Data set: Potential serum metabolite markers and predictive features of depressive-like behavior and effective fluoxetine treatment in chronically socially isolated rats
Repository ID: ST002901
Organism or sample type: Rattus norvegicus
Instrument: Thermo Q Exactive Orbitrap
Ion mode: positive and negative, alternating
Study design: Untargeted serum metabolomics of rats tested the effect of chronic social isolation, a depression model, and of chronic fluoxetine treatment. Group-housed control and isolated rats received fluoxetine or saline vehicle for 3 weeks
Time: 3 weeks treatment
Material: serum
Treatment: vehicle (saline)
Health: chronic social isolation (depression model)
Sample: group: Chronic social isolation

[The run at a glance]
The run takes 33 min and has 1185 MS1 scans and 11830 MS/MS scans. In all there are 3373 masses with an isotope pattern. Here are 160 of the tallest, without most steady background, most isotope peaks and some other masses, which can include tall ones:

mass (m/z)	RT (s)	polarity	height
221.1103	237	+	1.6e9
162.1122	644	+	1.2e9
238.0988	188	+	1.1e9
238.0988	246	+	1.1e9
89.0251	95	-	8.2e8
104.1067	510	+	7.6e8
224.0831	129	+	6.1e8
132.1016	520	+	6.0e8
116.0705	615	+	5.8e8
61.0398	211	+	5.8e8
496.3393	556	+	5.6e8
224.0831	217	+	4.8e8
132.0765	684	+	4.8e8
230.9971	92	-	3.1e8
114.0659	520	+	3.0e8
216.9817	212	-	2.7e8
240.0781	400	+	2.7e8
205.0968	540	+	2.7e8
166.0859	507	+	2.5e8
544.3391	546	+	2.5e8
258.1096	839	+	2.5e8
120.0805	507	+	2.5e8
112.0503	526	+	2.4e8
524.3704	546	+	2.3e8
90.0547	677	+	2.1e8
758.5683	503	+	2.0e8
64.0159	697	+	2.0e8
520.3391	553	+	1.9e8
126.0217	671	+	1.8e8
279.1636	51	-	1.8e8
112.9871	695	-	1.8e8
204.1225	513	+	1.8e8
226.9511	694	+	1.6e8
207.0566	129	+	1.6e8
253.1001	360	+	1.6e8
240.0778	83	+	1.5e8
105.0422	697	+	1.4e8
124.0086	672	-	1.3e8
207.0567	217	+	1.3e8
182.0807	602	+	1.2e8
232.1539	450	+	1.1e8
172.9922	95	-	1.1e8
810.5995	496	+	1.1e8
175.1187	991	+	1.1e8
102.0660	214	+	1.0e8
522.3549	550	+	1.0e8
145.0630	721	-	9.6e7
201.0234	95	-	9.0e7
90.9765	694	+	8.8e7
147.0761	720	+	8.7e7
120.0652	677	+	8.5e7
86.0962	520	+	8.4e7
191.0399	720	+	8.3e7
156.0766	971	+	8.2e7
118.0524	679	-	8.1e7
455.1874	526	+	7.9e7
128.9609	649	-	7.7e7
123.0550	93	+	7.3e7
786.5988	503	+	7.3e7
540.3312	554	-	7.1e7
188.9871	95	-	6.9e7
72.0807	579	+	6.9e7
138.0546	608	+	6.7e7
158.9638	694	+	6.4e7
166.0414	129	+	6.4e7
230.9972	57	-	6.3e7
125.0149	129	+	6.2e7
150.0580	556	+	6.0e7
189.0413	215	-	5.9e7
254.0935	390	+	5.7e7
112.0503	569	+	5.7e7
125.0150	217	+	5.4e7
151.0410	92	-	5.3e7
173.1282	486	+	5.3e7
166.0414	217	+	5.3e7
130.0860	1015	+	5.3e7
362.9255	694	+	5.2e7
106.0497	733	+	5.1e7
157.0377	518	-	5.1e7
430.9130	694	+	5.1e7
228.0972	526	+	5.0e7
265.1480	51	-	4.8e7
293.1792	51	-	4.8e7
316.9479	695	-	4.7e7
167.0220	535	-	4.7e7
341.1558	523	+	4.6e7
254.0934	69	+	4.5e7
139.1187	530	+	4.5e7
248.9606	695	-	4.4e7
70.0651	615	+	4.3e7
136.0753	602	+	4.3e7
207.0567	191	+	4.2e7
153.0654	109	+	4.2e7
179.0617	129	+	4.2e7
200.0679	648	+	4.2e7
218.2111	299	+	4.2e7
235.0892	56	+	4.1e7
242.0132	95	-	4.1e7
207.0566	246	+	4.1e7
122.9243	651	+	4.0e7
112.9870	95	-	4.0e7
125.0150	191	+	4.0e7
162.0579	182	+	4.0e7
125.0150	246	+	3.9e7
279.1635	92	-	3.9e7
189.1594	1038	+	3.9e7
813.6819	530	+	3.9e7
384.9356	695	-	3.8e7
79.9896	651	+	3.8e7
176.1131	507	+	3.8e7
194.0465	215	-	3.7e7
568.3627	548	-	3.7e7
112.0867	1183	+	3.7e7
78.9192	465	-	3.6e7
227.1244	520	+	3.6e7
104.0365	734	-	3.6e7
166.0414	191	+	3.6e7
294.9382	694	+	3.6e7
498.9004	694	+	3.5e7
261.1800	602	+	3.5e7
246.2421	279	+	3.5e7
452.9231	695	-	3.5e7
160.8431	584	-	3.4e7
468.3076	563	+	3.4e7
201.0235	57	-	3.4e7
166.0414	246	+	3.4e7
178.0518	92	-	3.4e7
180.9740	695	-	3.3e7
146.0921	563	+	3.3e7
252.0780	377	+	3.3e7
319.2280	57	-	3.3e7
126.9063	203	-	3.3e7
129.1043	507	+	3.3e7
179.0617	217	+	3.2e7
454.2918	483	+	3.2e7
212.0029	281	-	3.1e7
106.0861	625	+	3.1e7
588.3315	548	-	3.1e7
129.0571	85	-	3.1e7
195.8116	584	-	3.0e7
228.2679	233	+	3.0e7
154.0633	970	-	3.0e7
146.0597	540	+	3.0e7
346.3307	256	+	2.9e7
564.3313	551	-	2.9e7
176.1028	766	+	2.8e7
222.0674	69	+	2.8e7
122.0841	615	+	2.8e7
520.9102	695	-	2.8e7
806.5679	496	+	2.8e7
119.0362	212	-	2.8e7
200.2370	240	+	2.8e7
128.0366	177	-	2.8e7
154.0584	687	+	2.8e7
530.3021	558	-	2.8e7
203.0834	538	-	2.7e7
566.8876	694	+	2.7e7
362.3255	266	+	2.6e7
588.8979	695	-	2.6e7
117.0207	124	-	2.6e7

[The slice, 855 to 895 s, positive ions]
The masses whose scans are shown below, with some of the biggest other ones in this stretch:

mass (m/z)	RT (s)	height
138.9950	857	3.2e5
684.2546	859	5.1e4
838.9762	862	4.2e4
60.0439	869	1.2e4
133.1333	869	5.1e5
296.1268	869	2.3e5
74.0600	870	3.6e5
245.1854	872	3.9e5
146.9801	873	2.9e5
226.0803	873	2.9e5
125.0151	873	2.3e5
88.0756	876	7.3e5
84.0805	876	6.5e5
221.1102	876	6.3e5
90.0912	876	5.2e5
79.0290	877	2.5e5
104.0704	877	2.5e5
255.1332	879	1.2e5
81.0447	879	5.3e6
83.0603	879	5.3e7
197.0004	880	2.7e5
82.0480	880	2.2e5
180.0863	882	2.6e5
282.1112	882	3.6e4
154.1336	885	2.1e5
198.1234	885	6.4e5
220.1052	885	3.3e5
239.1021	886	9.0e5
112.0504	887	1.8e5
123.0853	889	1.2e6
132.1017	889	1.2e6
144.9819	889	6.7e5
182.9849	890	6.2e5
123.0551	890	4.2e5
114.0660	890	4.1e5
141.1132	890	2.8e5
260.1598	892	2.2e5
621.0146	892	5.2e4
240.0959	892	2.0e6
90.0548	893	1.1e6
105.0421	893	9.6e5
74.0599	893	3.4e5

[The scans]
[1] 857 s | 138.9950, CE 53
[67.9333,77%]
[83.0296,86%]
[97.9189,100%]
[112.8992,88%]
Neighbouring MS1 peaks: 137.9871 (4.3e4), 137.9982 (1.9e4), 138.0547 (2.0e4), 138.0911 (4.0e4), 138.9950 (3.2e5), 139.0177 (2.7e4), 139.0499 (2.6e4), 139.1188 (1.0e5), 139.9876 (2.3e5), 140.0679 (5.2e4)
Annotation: Likely inorganic or metal-containing ion. Confidence 0.65.

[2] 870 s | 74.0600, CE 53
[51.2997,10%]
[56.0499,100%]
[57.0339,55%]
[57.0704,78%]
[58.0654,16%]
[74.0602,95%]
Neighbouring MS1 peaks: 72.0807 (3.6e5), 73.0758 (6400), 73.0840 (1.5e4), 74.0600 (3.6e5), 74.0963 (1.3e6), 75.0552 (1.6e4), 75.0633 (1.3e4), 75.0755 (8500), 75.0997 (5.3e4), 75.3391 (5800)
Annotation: Ion C3H8NO+, likely [M+H]+ of C3H7NO; structure open. Confidence 0.89. The spectrum may be mixed.
Chance of each structure for C3H7NO [M+H]+: 51% Aminoacetone, CC(=O)CN; 49% none of these
Annotated peaks: 74.0602 C3H8NO+ precursor; 57.0339 C3H5O+ loss of NH3; 56.0499 C3H6N+ loss of H2O

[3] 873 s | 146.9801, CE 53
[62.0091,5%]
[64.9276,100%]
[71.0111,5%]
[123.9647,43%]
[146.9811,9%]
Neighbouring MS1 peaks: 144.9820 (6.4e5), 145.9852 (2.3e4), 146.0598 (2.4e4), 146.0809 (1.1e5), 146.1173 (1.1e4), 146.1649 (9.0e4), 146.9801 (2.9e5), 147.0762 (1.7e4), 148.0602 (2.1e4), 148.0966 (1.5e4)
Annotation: Likely inorganic or metal-containing ion. Confidence 0.65.

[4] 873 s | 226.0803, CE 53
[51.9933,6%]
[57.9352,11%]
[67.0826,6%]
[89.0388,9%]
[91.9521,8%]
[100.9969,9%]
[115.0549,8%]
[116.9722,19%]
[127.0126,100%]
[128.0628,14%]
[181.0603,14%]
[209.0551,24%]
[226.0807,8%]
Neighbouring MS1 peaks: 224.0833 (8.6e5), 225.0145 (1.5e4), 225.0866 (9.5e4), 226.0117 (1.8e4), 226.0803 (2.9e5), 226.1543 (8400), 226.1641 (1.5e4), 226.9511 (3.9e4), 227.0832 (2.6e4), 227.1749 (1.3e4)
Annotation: Ion formula C12H15ClNO+; adduct and structure open. The selected precursor is its M+2 isotope peak.

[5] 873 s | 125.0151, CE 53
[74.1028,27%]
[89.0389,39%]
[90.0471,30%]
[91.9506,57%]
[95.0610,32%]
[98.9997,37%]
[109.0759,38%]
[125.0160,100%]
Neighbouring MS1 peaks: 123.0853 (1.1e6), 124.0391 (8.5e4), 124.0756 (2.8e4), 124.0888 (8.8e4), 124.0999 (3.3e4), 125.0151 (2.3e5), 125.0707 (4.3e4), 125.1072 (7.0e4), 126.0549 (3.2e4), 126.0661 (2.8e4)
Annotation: Ion formula C7H6Cl+; adduct and structure open. Possibly formed in the source.

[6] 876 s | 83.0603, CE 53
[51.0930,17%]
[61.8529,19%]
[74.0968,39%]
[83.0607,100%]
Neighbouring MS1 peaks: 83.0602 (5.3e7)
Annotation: Ion formula C4H7N2+; adduct and structure open. A better scan would help confirm this.

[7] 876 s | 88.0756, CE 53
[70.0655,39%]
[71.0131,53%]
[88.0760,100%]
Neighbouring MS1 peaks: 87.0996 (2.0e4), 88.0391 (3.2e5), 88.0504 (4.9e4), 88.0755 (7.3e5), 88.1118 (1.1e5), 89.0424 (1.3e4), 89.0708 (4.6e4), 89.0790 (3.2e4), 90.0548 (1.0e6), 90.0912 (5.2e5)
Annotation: Ion C4H10NO+, likely [M+H]+ of C4H9NO; structure open.

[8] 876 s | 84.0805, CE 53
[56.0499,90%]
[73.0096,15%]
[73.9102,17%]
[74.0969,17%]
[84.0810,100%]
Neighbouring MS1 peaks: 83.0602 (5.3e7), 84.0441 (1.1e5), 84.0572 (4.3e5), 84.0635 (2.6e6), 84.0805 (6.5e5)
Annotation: Ion C5H10N+, likely [M+H]+ of C5H9N; structure open. Confidence 0.77. The spectrum may be mixed.
Chance of each structure for C5H9N [M+H]+: 17% Pentanenitrile, CCCCC#N; 5% 2-Methylbutyronitrile, CCC(C)C#N; 78% none of these
Annotated peaks: 84.0810 C5H10N+ precursor; 56.0499 C3H6N+ loss of C2H4

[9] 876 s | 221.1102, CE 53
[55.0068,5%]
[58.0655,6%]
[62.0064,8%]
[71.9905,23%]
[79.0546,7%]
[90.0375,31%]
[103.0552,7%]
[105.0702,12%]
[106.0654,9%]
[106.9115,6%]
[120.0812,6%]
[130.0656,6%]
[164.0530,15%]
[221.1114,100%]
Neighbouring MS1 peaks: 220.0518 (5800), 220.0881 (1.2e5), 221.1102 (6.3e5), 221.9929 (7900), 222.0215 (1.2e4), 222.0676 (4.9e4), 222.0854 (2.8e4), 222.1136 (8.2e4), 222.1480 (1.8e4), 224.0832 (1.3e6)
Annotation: [M+H]+ of C12H16N2S; best candidate, uncertain: Xylazine, Cc1cccc(C)c1NC1=NCCCS1. Confidence 0.63. Class: Benzene and substituted derivatives.
Chance of each structure for C12H16N2S [M+H]+: 63% Xylazine, Cc1cccc(C)c1NC1=NCCCS1; 37% none of these
Annotated peaks: 221.1114 C12H17N2S+ precursor; 164.0530 C9H10NS+ loss of C3H7N; 130.0656 C9H8N+ loss of C3H9NS; 120.0812 C8H10N+ loss of C4H7NS; 106.0654 C7H8N+ loss of C5H9NS; 105.0702 C8H9+ loss of C4H8N2S; 103.0552 C8H7+ loss of C4H10N2S; 90.0375 C3H8NS+ loss of C9H9N; 79.0546 C6H7+ loss of C6H10N2S; 71.9905 C2H2NS+ loss of C10H15N; 62.0064 CH4NS+ loss of C11H13N; 58.0655 C3H8N+ loss of C9H9NS

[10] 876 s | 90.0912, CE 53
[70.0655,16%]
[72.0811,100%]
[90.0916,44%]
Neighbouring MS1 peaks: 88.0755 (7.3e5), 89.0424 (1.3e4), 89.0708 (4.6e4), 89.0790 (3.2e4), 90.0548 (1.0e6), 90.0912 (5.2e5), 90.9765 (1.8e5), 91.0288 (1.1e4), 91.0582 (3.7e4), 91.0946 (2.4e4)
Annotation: [M+H]+ of C4H11NO; best candidate, uncertain: Dimethylethanolamine, CN(C)CCO. Confidence 0.58. Class: Organonitrogen compounds. The spectrum may be mixed.
Chance of each structure for C4H11NO [M+H]+: 58% Dimethylethanolamine, CN(C)CCO; 42% none of these
Annotated peaks: 90.0916 C4H12NO+ precursor; 72.0811 C4H10N+ loss of H2O

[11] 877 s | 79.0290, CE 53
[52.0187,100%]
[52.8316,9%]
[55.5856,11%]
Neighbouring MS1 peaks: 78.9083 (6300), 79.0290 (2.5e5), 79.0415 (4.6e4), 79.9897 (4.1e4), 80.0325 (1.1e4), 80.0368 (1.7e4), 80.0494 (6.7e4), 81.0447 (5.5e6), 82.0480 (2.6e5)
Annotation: Ion C4H3N2+, likely [M+H]+ of C4H2N2; structure open. A better scan would help confirm this. Confidence 0.80.
Annotated peaks: 52.0187 C3H2N+ loss of HCN

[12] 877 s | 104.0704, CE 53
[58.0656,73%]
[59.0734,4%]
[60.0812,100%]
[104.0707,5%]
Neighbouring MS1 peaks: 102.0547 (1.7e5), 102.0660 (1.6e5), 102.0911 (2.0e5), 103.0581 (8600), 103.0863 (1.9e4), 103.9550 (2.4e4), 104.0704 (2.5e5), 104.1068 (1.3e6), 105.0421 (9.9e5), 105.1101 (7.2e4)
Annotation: Ion C4H10NO2+, likely [M+H]+ of C4H9NO2; structure open. Confidence 0.74. The spectrum may be mixed.
Annotated peaks: 104.0707 C4H10NO2+ precursor; 60.0812 C3H10N+ loss of CO2; 58.0656 C3H8N+ loss of CH2O2

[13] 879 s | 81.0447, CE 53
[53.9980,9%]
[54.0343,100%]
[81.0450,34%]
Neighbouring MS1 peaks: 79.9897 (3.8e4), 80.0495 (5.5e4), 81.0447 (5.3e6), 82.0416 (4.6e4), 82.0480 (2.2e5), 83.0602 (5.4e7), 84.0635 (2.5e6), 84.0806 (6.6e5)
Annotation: Ion C4H5N2+, likely [M+H]+ of C4H4N2; structure open. Confidence 0.88.
Chance of each structure for C4H4N2 [M+H]+: 29% Pyrimidine, c1cncnc1; 7% Pyridazine, c1ccnnc1; 7% Pyrazine, c1cnccn1; 57% none of these
Annotated peaks: 81.0450 C4H5N2+ precursor; 54.0343 C3H4N+ loss of HCN

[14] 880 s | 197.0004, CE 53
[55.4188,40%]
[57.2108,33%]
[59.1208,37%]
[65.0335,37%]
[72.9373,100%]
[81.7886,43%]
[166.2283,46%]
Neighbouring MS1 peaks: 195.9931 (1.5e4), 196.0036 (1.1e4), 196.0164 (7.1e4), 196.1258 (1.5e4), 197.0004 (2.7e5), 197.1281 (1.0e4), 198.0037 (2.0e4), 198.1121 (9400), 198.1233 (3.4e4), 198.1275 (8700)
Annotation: Likely inorganic or metal-containing ion. A better scan would help confirm this. Confidence 0.78.

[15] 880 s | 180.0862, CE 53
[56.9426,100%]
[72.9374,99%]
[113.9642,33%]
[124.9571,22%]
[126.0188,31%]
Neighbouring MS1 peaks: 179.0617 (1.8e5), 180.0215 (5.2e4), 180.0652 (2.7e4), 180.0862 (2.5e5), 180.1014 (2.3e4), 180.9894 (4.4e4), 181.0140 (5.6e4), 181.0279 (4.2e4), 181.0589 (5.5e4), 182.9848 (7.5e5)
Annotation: Tentative composition C6H14NO5+. Much of the strong signal is not assigned to this ion.

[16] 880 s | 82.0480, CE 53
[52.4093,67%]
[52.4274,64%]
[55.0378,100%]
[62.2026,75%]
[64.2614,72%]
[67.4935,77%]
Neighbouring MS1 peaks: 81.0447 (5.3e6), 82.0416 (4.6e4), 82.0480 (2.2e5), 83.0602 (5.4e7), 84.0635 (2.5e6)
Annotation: Ion formula C4H5N2+; adduct and structure open. The selected precursor is its M+1 isotope peak.

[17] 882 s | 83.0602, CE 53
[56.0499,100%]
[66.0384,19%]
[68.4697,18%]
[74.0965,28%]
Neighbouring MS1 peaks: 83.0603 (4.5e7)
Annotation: Ion C4H7N2+, likely [M+H]+ of C4H6N2; structure open. Confidence 0.77.
Chance of each structure for C4H6N2 [M+H]+: 33% Fomepizole, Cc1cn[nH]c1; 8% 4-methylimidazole, Cc1cnc[nH]1; 6% 1-Methylimidazole, Cn1ccnc1; 53% none of these
Annotated peaks: 56.0499 C3H6N+ loss of HCN

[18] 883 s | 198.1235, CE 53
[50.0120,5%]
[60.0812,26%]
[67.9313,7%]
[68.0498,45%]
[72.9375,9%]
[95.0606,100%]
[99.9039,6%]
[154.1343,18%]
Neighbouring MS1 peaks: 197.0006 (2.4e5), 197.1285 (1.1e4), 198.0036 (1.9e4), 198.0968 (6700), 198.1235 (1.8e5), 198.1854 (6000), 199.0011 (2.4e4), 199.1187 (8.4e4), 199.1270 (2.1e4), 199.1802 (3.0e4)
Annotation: [M+H]+ of C9H15N3O2; best candidate, uncertain: Hercynine, C[N+](C)(C)C(Cc1cnc[nH]1)C(=O)[O-]. Confidence 0.69. Class: Carboxylic acids and derivatives.
Chance of each structure for C9H15N3O2 [M+H]+: 69% Hercynine, C[N+](C)(C)C(Cc1cnc[nH]1)C(=O)[O-]; 31% none of these
Annotated peaks: 154.1343 C8H16N3+ loss of CO2; 95.0606 C5H7N2+ loss of C4H9NO2; 68.0498 C4H6N+ loss of C5H10N2O2; 60.0812 C3H10N+ loss of C6H6N2O2

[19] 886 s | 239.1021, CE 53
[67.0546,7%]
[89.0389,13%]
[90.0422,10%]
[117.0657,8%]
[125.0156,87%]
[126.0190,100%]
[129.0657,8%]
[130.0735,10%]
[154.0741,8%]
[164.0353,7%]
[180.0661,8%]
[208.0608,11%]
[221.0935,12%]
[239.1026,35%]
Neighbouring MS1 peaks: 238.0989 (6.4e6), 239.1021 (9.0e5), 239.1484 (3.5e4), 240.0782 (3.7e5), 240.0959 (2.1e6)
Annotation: Ion formula C13H17ClNO+; adduct and structure open. The selected precursor is its M+1 isotope peak.

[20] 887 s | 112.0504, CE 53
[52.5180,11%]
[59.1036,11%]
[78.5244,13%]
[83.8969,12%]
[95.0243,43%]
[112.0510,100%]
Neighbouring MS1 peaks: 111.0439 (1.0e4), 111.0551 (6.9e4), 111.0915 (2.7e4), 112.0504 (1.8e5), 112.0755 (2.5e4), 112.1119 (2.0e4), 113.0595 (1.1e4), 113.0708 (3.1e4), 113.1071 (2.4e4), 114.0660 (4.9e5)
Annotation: Ion formula C4H6N3O+; adduct and structure open. A better scan would help confirm this.

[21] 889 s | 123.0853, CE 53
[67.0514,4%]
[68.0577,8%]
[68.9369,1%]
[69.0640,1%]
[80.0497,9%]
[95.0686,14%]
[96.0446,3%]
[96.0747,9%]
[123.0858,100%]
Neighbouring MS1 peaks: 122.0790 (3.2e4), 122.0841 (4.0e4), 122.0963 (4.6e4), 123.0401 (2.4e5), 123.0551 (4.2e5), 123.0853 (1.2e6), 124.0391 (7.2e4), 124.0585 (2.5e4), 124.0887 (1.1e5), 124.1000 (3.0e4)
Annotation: Mass differences fit HCN to 96.0747. Formula: undetermined. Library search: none.

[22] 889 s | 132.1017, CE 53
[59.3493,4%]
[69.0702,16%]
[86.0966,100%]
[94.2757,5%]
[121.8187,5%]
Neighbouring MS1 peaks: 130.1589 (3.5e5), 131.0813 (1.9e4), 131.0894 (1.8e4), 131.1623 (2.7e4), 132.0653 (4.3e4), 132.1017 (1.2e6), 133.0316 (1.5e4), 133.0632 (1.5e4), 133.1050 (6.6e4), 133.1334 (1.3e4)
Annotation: Ion C6H14NO2+, likely [M+H]+ of C6H13NO2; structure open. Confidence 0.99. Class: Carboxylic acids and derivatives.
Chance of each structure for C6H13NO2 [M+H]+: 15% Isoleucine, CCC(C)C(N)C(=O)O; 6% Norleucine, CCCCC(N)C(=O)O; 79% none of these
Annotated peaks: 86.0966 C5H12N+ loss of CH2O2; 69.0702 C5H9+ loss of CH5NO2

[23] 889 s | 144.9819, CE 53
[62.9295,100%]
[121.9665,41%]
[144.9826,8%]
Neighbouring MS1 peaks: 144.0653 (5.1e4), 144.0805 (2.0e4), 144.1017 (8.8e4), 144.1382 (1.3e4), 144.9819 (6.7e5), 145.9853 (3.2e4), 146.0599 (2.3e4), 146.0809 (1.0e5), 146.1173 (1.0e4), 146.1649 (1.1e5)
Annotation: Likely inorganic or metal-containing ion. A better scan would help confirm this. Confidence 0.78.

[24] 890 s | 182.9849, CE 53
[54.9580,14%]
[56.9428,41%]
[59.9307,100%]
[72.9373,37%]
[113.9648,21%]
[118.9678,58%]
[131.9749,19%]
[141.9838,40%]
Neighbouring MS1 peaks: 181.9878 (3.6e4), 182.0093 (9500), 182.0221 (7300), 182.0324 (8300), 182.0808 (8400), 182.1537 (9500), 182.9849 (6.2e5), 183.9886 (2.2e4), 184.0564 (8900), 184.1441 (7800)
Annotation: Likely inorganic or metal-containing ion. Confidence 0.80.

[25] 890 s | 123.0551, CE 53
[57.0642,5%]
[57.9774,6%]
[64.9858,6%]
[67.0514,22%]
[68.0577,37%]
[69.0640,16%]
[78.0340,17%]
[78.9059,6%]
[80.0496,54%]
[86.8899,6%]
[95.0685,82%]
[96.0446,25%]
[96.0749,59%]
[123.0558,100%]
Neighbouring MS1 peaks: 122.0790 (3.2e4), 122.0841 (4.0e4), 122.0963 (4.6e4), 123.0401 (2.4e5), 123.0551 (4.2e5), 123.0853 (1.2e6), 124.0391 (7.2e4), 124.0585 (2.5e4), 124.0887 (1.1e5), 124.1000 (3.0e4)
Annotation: Ion formula C6H7N2O+; adduct and structure open. The spectrum may be mixed.

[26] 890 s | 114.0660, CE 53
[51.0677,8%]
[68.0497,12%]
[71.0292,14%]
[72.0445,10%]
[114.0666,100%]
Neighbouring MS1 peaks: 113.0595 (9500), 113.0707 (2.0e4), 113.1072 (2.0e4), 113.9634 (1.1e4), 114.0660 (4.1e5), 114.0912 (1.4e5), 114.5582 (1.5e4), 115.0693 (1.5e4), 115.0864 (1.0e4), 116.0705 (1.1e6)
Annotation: Ion C4H8N3O+, likely [M+H]+ of C4H7N3O; structure open.

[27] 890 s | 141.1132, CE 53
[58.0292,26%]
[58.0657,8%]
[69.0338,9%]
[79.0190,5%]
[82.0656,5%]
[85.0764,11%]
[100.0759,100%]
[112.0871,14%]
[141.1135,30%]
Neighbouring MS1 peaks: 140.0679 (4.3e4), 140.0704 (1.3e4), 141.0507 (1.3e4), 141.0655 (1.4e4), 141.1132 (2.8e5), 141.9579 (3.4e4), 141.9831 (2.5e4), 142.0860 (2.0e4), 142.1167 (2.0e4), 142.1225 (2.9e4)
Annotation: Ion formula C6H13N4+; adduct and structure open. Much of the strong signal is not assigned to this ion.

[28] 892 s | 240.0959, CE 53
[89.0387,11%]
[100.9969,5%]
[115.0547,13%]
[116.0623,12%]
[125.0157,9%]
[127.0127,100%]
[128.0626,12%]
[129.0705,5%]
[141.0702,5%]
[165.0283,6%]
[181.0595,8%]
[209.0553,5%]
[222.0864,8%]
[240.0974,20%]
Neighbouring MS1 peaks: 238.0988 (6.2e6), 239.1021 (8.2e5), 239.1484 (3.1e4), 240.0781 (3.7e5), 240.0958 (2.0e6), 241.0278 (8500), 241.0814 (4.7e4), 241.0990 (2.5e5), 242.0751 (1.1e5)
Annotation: Ion formula C13H17ClNO+; adduct and structure open. The selected precursor is its M+2 isotope peak.

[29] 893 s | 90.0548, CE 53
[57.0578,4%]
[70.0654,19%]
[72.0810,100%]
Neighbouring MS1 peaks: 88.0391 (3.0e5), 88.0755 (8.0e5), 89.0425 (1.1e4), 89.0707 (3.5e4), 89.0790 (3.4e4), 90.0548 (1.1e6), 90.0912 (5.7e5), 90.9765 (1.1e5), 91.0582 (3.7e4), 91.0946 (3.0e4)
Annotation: Tentative composition C3H8NO2+. Much of the strong signal is not assigned to this ion.

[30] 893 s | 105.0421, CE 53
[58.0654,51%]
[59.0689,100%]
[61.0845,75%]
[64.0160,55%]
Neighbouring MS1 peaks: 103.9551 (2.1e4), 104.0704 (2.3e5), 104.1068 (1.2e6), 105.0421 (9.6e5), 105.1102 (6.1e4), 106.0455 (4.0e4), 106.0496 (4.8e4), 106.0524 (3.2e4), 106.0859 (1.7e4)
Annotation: Ion formula C4H6N2Na+; adduct and structure open. This ion alone may not settle the call. Much of the strong signal is not assigned to this ion.

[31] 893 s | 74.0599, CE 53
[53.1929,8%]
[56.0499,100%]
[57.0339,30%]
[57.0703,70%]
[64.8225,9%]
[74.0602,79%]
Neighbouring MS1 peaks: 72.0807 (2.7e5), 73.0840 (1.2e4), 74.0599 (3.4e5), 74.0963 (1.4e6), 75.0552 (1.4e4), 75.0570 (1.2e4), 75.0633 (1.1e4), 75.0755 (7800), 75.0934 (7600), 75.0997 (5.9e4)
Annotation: [M+H]+ of C3H7NO; best candidate, uncertain: Aminoacetone, CC(=O)CN. Confidence 0.50. The spectrum may be mixed.
Chance of each structure for C3H7NO [M+H]+: 50% Aminoacetone, CC(=O)CN; 50% none of these
Annotated peaks: 74.0602 C3H8NO+ precursor; 57.0339 C3H5O+ loss of NH3; 56.0499 C3H6N+ loss of H2O

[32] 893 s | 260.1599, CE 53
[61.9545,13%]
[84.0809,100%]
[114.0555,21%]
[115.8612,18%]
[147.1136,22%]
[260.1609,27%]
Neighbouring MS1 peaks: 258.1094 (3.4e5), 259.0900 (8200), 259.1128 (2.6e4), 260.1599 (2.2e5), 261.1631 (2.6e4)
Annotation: Tentative composition C11H22N3O4+. Confidence 0.82. Class: Carboxylic acids and derivatives.
Annotated peaks: 260.1609 C11H22N3O4+ precursor; 147.1136 C6H15N2O2+ loss of C5H7NO2; 114.0555 C5H8NO2+ loss of C6H14N2O2; 84.0809 C5H10N+ loss of C6H12N2O4

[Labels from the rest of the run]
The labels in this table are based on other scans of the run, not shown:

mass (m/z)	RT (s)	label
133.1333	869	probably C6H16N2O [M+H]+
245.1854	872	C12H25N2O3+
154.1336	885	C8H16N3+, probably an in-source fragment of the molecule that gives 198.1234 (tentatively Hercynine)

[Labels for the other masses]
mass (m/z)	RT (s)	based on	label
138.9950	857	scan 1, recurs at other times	probably an inorganic or metal-containing ion (perhaps background, or a peak's tail)
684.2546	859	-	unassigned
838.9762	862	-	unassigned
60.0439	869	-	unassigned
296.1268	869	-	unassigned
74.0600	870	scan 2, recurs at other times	probably C3H7NO [M+H]+ (the spectrum may be mixed) (perhaps background, or a peak's tail)
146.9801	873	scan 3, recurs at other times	probably an inorganic or metal-containing ion (perhaps background, or a peak's tail)
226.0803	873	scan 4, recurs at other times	perhaps an isotope peak of C12H15ClNO+ (perhaps background, or a peak's tail)
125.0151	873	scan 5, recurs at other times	probably C7H6Cl+ (perhaps background, or a peak's tail)
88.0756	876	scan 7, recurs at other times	probably C4H9NO [M+H]+ (perhaps background, or a peak's tail)
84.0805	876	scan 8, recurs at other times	probably C5H9N [M+H]+ (the spectrum may be mixed) (perhaps background, or a peak's tail)
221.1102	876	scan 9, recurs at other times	tentatively Xylazine, C12H16N2S [M+H]+ (perhaps background, or a peak's tail)
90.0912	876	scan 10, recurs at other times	tentatively Dimethylethanolamine, C4H11NO [M+H]+ (the spectrum may be mixed) (perhaps background, or a peak's tail)
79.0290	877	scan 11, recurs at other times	probably C4H2N2 [M+H]+ (perhaps background, or a peak's tail)
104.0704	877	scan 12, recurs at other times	probably C4H9NO2 [M+H]+ (the spectrum may be mixed) (perhaps background, or a peak's tail)
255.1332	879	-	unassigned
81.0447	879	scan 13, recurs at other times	probably C4H4N2 [M+H]+ (perhaps background, or a peak's tail)
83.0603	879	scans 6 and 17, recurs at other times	probably C4H6N2 [M+H]+ (perhaps background, or a peak's tail)
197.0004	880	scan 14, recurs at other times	probably an inorganic or metal-containing ion (perhaps background, or a peak's tail)
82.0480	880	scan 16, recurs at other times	perhaps an isotope peak of C4H5N2+ (perhaps background, or a peak's tail)
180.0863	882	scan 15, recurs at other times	tentatively C6H14NO5+ (the spectrum may be mixed) (perhaps background, or a peak's tail)
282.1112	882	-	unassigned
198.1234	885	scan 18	tentatively Hercynine, C9H15N3O2 [M+H]+
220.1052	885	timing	probably [M+Na]+ of the molecule that gives 198.1234 (tentatively Hercynine)
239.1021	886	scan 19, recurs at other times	perhaps an isotope peak of C13H17ClNO+ (perhaps background, or a peak's tail)
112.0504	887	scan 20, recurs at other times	probably C4H6N3O+ (perhaps background, or a peak's tail)
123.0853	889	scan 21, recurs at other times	unassigned (perhaps background, or a peak's tail)
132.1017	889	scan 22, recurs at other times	probably C6H13NO2 [M+H]+ (perhaps background, or a peak's tail)
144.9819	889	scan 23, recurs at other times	probably an inorganic or metal-containing ion (perhaps background, or a peak's tail)
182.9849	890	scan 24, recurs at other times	probably an inorganic or metal-containing ion (perhaps background, or a peak's tail)
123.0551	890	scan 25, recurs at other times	probably C6H7N2O+ (the spectrum may be mixed) (perhaps background, or a peak's tail)
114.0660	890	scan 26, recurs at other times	probably C4H7N3O [M+H]+ (perhaps background, or a peak's tail)
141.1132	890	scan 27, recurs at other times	probably C6H13N4+ (the spectrum may be mixed) (perhaps background, or a peak's tail)
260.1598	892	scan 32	tentatively C11H22N3O4+
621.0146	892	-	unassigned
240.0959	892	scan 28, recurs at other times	perhaps an isotope peak of C13H17ClNO+ (perhaps background, or a peak's tail)
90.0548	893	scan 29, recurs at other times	tentatively C3H8NO2+ (the spectrum may be mixed) (perhaps background, or a peak's tail)
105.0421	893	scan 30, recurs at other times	probably C4H6N2Na+ (the spectrum may be mixed) (perhaps background, or a peak's tail)
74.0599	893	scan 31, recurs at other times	tentatively Aminoacetone, C3H7NO [M+H]+ (the spectrum may be mixed) (perhaps background, or a peak's tail)

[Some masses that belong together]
- At 885 s, 3 masses probably come from one molecule, tentatively Hercynine (C9H15N3O2): 198.1234 [M+H]+, 220.1052 [M+Na]+ and 154.1336 fragment.